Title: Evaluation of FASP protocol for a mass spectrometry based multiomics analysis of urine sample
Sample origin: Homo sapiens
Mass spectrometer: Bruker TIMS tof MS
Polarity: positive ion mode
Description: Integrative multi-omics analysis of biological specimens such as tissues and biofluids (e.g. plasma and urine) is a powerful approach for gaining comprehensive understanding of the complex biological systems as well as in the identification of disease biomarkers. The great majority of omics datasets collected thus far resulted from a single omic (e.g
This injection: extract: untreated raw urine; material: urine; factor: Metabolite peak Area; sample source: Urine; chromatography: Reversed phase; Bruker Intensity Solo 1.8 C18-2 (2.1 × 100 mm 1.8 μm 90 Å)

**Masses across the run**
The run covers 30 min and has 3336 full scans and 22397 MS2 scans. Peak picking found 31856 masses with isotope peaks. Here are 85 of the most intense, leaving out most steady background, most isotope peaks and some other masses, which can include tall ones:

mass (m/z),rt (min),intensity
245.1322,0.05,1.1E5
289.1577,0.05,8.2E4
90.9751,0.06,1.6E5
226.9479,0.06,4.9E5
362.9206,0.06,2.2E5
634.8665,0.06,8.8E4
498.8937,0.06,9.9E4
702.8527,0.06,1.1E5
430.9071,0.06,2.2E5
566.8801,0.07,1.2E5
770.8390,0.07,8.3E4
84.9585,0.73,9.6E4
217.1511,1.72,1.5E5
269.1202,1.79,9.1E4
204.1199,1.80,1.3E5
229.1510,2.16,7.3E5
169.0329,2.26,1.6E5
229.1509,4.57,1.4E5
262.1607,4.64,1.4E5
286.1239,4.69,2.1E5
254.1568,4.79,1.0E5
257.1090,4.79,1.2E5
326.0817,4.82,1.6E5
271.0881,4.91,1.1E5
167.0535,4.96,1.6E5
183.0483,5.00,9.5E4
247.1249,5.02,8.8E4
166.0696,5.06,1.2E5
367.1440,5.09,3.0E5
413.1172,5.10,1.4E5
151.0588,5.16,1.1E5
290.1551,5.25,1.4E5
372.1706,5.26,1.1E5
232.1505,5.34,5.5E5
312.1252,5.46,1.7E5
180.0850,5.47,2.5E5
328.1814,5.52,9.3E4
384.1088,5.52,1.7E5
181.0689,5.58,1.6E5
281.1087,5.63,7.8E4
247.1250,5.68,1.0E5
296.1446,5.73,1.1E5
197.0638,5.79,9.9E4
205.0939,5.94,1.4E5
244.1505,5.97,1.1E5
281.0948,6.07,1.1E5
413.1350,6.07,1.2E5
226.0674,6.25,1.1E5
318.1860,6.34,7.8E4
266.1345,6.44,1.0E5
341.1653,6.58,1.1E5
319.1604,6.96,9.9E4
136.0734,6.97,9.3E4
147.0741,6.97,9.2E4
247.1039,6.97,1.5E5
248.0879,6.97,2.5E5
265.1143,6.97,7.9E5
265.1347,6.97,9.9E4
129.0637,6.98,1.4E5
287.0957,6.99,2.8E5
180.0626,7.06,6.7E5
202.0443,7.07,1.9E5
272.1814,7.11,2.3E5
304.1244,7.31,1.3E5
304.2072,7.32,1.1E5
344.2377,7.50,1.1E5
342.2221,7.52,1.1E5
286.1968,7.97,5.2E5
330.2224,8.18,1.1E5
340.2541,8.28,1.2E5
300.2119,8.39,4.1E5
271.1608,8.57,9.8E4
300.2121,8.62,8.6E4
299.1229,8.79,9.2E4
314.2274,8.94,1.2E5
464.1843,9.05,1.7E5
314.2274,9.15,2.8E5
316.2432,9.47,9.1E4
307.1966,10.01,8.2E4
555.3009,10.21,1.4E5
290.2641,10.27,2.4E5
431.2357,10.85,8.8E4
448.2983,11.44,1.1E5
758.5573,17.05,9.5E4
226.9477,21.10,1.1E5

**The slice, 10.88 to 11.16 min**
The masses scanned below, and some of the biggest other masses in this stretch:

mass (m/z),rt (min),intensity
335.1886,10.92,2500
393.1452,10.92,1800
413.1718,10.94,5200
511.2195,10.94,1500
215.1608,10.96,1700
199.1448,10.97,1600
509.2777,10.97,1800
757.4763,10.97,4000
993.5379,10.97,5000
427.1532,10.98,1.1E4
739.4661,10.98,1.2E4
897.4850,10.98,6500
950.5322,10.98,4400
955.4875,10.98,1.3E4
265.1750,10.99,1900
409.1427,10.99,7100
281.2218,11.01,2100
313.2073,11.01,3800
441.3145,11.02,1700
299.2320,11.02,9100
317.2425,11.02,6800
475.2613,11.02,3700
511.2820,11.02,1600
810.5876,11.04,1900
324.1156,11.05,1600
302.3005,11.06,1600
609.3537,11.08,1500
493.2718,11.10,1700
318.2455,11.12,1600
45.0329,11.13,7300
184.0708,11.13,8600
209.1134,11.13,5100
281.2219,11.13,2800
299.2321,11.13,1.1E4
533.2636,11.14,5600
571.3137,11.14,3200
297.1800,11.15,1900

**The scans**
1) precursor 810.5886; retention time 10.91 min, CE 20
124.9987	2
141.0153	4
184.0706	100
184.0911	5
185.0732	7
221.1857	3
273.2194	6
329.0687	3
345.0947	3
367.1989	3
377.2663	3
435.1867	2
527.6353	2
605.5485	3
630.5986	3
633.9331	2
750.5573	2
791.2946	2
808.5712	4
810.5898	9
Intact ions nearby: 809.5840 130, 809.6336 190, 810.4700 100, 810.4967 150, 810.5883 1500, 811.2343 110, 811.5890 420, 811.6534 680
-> Likely formula C46H84NO8P ([M+H]+, ion C46H85NO8P+).
Assigned peaks: 810.5898 C46H85NO8P+ (precursor) | 273.2194 C19H29O+ | 184.0706 C5H15NO4P+

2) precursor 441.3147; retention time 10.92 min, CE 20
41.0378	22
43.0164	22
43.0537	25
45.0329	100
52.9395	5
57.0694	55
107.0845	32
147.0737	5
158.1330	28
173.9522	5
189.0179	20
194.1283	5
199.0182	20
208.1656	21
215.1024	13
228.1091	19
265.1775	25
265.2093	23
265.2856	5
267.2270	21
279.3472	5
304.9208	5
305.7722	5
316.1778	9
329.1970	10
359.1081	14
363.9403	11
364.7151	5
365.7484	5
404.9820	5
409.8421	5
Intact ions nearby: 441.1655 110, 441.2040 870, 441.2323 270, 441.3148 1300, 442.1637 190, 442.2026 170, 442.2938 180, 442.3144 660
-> Fragments with one fitting formula: 57.0694 C4H9+, 45.0329 C2H5O+, 43.0537 C3H7+, 43.0164 C2H3O+, 41.0378 C3H5+. The spectrum may be mixed.

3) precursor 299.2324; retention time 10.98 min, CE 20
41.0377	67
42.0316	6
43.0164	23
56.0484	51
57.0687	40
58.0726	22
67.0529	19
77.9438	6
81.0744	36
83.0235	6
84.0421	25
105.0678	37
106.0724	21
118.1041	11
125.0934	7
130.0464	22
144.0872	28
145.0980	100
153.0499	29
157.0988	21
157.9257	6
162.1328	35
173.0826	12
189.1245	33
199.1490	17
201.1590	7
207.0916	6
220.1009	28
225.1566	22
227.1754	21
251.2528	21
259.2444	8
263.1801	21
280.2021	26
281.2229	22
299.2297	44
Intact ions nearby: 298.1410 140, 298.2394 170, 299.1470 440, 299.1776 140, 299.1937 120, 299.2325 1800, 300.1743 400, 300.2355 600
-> The ion is C21H31O+. A better scan would help confirm this. Much of the strong signal is not assigned to this ion.

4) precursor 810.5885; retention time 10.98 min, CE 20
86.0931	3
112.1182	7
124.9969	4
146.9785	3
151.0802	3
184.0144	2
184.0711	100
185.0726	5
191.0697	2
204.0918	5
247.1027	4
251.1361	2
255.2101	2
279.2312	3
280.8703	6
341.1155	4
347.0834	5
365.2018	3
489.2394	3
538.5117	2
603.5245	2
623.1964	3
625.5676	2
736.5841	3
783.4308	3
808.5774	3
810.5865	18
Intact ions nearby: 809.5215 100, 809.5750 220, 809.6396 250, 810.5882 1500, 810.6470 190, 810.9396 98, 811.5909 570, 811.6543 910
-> Likely formula C46H84NO8P ([M+H]+, ion C46H85NO8P+).
Assigned peaks: 184.0711 C5H15NO4P+

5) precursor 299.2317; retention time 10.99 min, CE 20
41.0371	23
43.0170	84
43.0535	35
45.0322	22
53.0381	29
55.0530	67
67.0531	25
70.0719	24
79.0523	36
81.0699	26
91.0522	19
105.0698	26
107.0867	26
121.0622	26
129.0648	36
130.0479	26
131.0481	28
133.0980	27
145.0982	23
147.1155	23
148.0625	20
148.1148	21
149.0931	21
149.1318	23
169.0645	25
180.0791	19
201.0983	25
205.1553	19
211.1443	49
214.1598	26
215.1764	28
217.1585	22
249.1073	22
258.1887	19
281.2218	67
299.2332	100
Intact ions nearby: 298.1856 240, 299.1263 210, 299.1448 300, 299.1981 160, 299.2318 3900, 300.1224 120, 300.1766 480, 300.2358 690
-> Best ion formula, uncertain: C21H31O+. A better scan would help confirm this.
Assigned peaks: 299.2332 C21H31O+ (precursor) | 281.2218 C21H29+ (loss of H2O) | 217.1585 C15H21O+ (loss of C6H10) | 215.1764 C16H23+ (loss of C5H8O) | 205.1553 C14H21O+ (loss of C7H10) | 149.1318 C11H17+ (loss of C10H14O) | 147.1155 C11H15+ (loss of C10H16O) | 131.0481 C9H7O+ (loss of C12H24) | 107.0867 C8H11+ (loss of C13H20O) | 105.0698 C8H9+ (loss of C13H22O) | 91.0522 C7H7+ | 81.0699 C6H9+ | 79.0523 C6H7+ | 67.0531 C5H7+ | 55.0530 C4H7+ | 53.0381 C4H5+ | 45.0322 C2H5O+ | 43.0535 C3H7+ | 43.0170 C2H3O+ | 41.0371 C3H5+
Chance of each structure for C21H30O [M+H]+: C#CC1CCC2C3CC=C4CC(O)CCC4(C)C3CCC12C 4% | C=CC1=CCC2C3CCC4CC(=O)CCC4(C)C3CC(C)C12 3% | C=CC1=CCC2C3CCC4CC(=O)CCC4(C)C3CCC12C 3% | not listed 90%

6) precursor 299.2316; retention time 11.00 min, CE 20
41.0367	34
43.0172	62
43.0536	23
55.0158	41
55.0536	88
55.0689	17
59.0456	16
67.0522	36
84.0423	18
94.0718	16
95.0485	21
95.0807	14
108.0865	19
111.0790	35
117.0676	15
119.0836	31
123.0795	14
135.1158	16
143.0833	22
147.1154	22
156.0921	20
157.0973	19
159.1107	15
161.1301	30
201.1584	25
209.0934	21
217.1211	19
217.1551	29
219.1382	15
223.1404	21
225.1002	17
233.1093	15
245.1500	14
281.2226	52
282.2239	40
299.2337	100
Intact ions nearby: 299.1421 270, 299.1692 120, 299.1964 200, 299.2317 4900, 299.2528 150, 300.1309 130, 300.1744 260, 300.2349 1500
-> Precursor loses H2O to 281.2226. Ranked ion formulas (unconfirmed): C16H31N2O3+, score 0.64. The first would be C16H30N2O3 as [M+H]+. Under C16H31N2O3+: assigned product ions: 281.2226 C16H29N2O2+, 201.1584 C10H21N2O2+, 161.1301 C12H17+, 159.1107 C7H15N2O2+, 157.0973 C7H13N2O2+, 147.1154 C11H15+, 143.0833 C11H11+, 135.1158 C10H15+, 123.0795 C8H11O+, 119.0836 C9H11+, 117.0676 C9H9+, 111.0790 C7H11O+, 95.0485 C6H7O+, 84.0423 C4H6NO+, 67.0522 C5H7+, 55.0536 C4H7+, 55.0158 C3H3O+, 43.0536 C3H7+, 43.0172 C2H3O+, 41.0367 C3H5+.

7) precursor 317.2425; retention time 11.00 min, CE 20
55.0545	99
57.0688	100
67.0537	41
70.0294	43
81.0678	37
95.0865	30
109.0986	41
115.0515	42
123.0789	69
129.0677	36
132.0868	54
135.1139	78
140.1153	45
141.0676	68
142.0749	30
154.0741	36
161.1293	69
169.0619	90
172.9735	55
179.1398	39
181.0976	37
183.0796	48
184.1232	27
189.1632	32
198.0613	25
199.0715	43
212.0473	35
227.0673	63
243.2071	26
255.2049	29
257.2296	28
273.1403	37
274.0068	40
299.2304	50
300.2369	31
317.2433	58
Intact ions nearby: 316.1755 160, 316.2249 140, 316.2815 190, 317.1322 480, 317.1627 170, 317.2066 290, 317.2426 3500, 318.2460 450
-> The ion is C21H33O2+. A better scan would help confirm this. Much of the strong signal is not assigned to this ion.

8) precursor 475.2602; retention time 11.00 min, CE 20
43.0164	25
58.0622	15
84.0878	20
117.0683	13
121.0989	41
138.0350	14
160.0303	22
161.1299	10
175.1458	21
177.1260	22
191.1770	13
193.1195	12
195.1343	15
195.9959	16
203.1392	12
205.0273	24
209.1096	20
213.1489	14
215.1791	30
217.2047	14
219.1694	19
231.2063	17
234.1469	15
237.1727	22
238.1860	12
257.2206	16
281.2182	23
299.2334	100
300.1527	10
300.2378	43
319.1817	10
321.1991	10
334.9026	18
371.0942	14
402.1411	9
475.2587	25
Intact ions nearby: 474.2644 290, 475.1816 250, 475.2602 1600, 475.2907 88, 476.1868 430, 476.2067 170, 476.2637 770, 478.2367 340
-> Best ion formula, uncertain: C27H39O7+. A better scan would help confirm this.
Assigned peaks: 299.2334 C21H31O+ (loss of C6H8O6) | 215.1791 C16H23+ | 213.1489 C12H21O3+ | 193.1195 C12H17O2+ | 191.1770 C14H23+ | 177.1260 C12H17O+ | 175.1458 C13H19+ | 161.1299 C12H17+ | 121.0989 C9H13+ | 117.0683 C9H9+ | 43.0164 C2H3O+

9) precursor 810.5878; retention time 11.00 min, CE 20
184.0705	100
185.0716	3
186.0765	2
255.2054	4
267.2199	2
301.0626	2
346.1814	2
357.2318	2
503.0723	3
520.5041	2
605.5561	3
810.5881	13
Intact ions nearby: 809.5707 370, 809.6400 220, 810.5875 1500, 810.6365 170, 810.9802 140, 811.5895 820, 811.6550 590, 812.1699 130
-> Likely formula C46H84NO8P ([M+H]+, ion C46H85NO8P+).
Assigned peaks: 810.5881 C46H85NO8P+ (precursor) | 184.0705 C5H15NO4P+

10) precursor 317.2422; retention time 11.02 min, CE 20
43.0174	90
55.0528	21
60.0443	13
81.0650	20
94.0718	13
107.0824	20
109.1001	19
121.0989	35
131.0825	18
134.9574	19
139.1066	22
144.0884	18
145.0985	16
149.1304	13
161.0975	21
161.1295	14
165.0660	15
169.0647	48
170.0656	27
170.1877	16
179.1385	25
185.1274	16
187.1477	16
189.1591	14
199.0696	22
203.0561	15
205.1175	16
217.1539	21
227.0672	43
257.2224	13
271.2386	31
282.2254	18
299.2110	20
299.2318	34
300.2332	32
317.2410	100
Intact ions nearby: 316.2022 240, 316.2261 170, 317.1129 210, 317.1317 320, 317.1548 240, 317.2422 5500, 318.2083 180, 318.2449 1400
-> Precursor loses H2O to 299.2318, CH2O2 to 271.2386, C2H4O2 to 257.2224. Fragments with one fitting formula: 170.1877 C11H24N+, 60.0443 C2H6NO+, 55.0528 C4H7+, 43.0174 C2H3O+.

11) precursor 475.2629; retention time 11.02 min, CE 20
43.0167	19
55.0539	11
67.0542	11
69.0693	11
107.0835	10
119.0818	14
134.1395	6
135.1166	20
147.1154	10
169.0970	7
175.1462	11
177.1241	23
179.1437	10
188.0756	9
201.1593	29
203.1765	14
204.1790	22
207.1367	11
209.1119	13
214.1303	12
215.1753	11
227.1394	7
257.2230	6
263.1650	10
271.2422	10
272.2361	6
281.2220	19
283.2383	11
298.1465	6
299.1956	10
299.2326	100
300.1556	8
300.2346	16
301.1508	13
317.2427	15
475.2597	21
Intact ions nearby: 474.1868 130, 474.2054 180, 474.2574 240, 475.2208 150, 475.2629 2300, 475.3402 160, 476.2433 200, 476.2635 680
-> Best ion formula, uncertain: C27H39O7+. A better scan would help confirm this.
Assigned peaks: 317.2427 C21H33O2+ (loss of C6H6O5) | 299.2326 C21H31O+ (loss of C6H8O6) | 299.1956 C20H27O2+ (loss of C7H12O5) | 283.2383 C21H31+ (loss of C6H8O7) | 281.2220 C21H29+ (loss of C6H10O7) | 271.2422 C20H31+ | 263.1650 C16H23O3+ | 257.2230 C19H29+ | 227.1394 C16H19O+ | 207.1367 C13H19O2+ | 203.1765 C15H23+ | 179.1437 C12H19O+ | 175.1462 C13H19+ | 147.1154 C11H15+ | 135.1166 C10H15+ | 107.0835 C8H11+ | 69.0693 C5H9+ | 67.0542 C5H7+ | 55.0539 C4H7+ | 43.0167 C2H3O+

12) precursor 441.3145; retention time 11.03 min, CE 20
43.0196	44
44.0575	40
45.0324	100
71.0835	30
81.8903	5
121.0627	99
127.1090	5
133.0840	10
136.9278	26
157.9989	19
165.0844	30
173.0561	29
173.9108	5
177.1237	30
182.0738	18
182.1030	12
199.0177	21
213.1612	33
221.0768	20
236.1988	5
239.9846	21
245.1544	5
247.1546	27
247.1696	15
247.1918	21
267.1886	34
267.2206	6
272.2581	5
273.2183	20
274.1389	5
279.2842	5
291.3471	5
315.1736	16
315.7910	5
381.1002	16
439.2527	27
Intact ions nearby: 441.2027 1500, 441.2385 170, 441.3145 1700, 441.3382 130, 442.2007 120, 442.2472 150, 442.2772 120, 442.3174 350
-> Fragments with one fitting formula: 71.0835 C5H11+, 45.0324 C2H5O+. The spectrum may be mixed.

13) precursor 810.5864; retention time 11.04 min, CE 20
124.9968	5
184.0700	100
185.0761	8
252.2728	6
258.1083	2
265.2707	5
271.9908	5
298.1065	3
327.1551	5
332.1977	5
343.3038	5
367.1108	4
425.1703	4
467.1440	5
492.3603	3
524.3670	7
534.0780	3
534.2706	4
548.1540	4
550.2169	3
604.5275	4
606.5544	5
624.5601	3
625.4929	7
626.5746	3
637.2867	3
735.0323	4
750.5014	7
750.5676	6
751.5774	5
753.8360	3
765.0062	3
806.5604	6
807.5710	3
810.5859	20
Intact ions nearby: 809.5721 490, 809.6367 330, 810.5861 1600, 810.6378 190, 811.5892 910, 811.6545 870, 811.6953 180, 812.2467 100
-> Best ion formula, uncertain: C46H85NO8P+.
Assigned peaks: 750.5676 C44H81NO6P+ (loss of C2H4O2) | 625.4929 C37H70O5P+ (loss of C9H15NO3) | 604.5275 C38H70NO4+ | 524.3670 C26H55NO7P+

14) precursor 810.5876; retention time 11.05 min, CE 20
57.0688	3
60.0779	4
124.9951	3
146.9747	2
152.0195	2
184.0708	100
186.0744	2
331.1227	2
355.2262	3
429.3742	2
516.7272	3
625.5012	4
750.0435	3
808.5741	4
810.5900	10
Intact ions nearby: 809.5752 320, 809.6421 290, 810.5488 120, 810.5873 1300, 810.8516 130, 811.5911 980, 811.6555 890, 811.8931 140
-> Likely formula C46H84NO8P ([M+H]+, ion C46H85NO8P+).
Assigned peaks: 810.5900 C46H85NO8P+ (precursor) | 184.0708 C5H15NO4P+

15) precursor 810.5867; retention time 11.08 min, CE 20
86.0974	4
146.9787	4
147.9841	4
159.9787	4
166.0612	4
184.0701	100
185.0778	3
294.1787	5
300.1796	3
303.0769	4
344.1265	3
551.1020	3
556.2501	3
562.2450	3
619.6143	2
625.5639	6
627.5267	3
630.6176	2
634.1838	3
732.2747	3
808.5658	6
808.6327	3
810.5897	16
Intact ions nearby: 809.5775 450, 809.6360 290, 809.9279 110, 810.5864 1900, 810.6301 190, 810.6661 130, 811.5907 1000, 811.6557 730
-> The ion is C46H85NO8P+. Likely class: Glycerophospholipids.
Assigned peaks: 810.5897 C46H85NO8P+ (precursor) | 625.5639 C39H78O3P+ (loss of C7H7NO5) | 294.1787 C13H29NO4P+

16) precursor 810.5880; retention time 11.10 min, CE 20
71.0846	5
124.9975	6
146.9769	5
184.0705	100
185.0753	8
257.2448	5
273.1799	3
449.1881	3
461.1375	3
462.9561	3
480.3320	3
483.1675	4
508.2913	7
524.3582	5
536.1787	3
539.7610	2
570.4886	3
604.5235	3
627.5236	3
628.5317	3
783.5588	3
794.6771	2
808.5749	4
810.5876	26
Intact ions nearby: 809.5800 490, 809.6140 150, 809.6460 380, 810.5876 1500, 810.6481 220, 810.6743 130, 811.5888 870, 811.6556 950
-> [M+H]+ of PC 38:4, C46H84NO8P.
Assigned peaks: 810.5876 C46H85NO8P+ (precursor) | 257.2448 C16H33O2+ | 184.0705 C5H15NO4P+ | 124.9975 C2H6O4P+ | 71.0846 C5H11+

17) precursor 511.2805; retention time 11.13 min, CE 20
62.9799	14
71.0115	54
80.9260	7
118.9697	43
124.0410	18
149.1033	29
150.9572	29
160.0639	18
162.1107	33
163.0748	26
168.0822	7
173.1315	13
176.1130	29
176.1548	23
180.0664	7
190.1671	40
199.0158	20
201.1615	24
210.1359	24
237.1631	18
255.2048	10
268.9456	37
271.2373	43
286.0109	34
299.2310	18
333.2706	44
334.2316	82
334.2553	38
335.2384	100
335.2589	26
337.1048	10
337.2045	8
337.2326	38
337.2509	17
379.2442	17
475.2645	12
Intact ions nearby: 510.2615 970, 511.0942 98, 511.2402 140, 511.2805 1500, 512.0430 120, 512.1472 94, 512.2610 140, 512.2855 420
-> Best ion formula, uncertain: C27H43O9+. This ion alone may not settle the call.

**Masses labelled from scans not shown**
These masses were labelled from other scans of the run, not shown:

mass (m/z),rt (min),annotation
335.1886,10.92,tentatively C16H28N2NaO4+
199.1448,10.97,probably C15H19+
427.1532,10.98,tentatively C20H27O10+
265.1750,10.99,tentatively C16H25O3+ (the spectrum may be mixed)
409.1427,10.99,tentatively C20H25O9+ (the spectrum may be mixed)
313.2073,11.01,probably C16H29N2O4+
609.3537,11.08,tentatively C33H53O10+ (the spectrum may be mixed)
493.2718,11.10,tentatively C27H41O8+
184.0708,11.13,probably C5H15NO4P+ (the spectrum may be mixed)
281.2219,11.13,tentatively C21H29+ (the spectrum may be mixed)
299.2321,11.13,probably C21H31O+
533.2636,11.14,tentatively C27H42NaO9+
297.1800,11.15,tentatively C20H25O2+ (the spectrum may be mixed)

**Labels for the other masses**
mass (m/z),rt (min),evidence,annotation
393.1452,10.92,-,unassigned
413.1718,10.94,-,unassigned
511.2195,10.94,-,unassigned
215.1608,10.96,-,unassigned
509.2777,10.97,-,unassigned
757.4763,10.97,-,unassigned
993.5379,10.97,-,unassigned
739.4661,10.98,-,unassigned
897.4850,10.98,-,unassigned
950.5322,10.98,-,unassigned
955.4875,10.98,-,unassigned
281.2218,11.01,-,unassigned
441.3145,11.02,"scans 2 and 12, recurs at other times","unassigned (perhaps background, or a peak's tail)"
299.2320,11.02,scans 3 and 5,probably C21H31O+ (the spectrum may be mixed)
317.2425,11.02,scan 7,probably C21H33O2+ (the spectrum may be mixed)
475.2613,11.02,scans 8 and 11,tentatively C27H39O7+
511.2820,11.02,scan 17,tentatively C27H43O9+
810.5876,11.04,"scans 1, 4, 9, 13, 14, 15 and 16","PC 38:4, C46H84NO8P [M+H]+"
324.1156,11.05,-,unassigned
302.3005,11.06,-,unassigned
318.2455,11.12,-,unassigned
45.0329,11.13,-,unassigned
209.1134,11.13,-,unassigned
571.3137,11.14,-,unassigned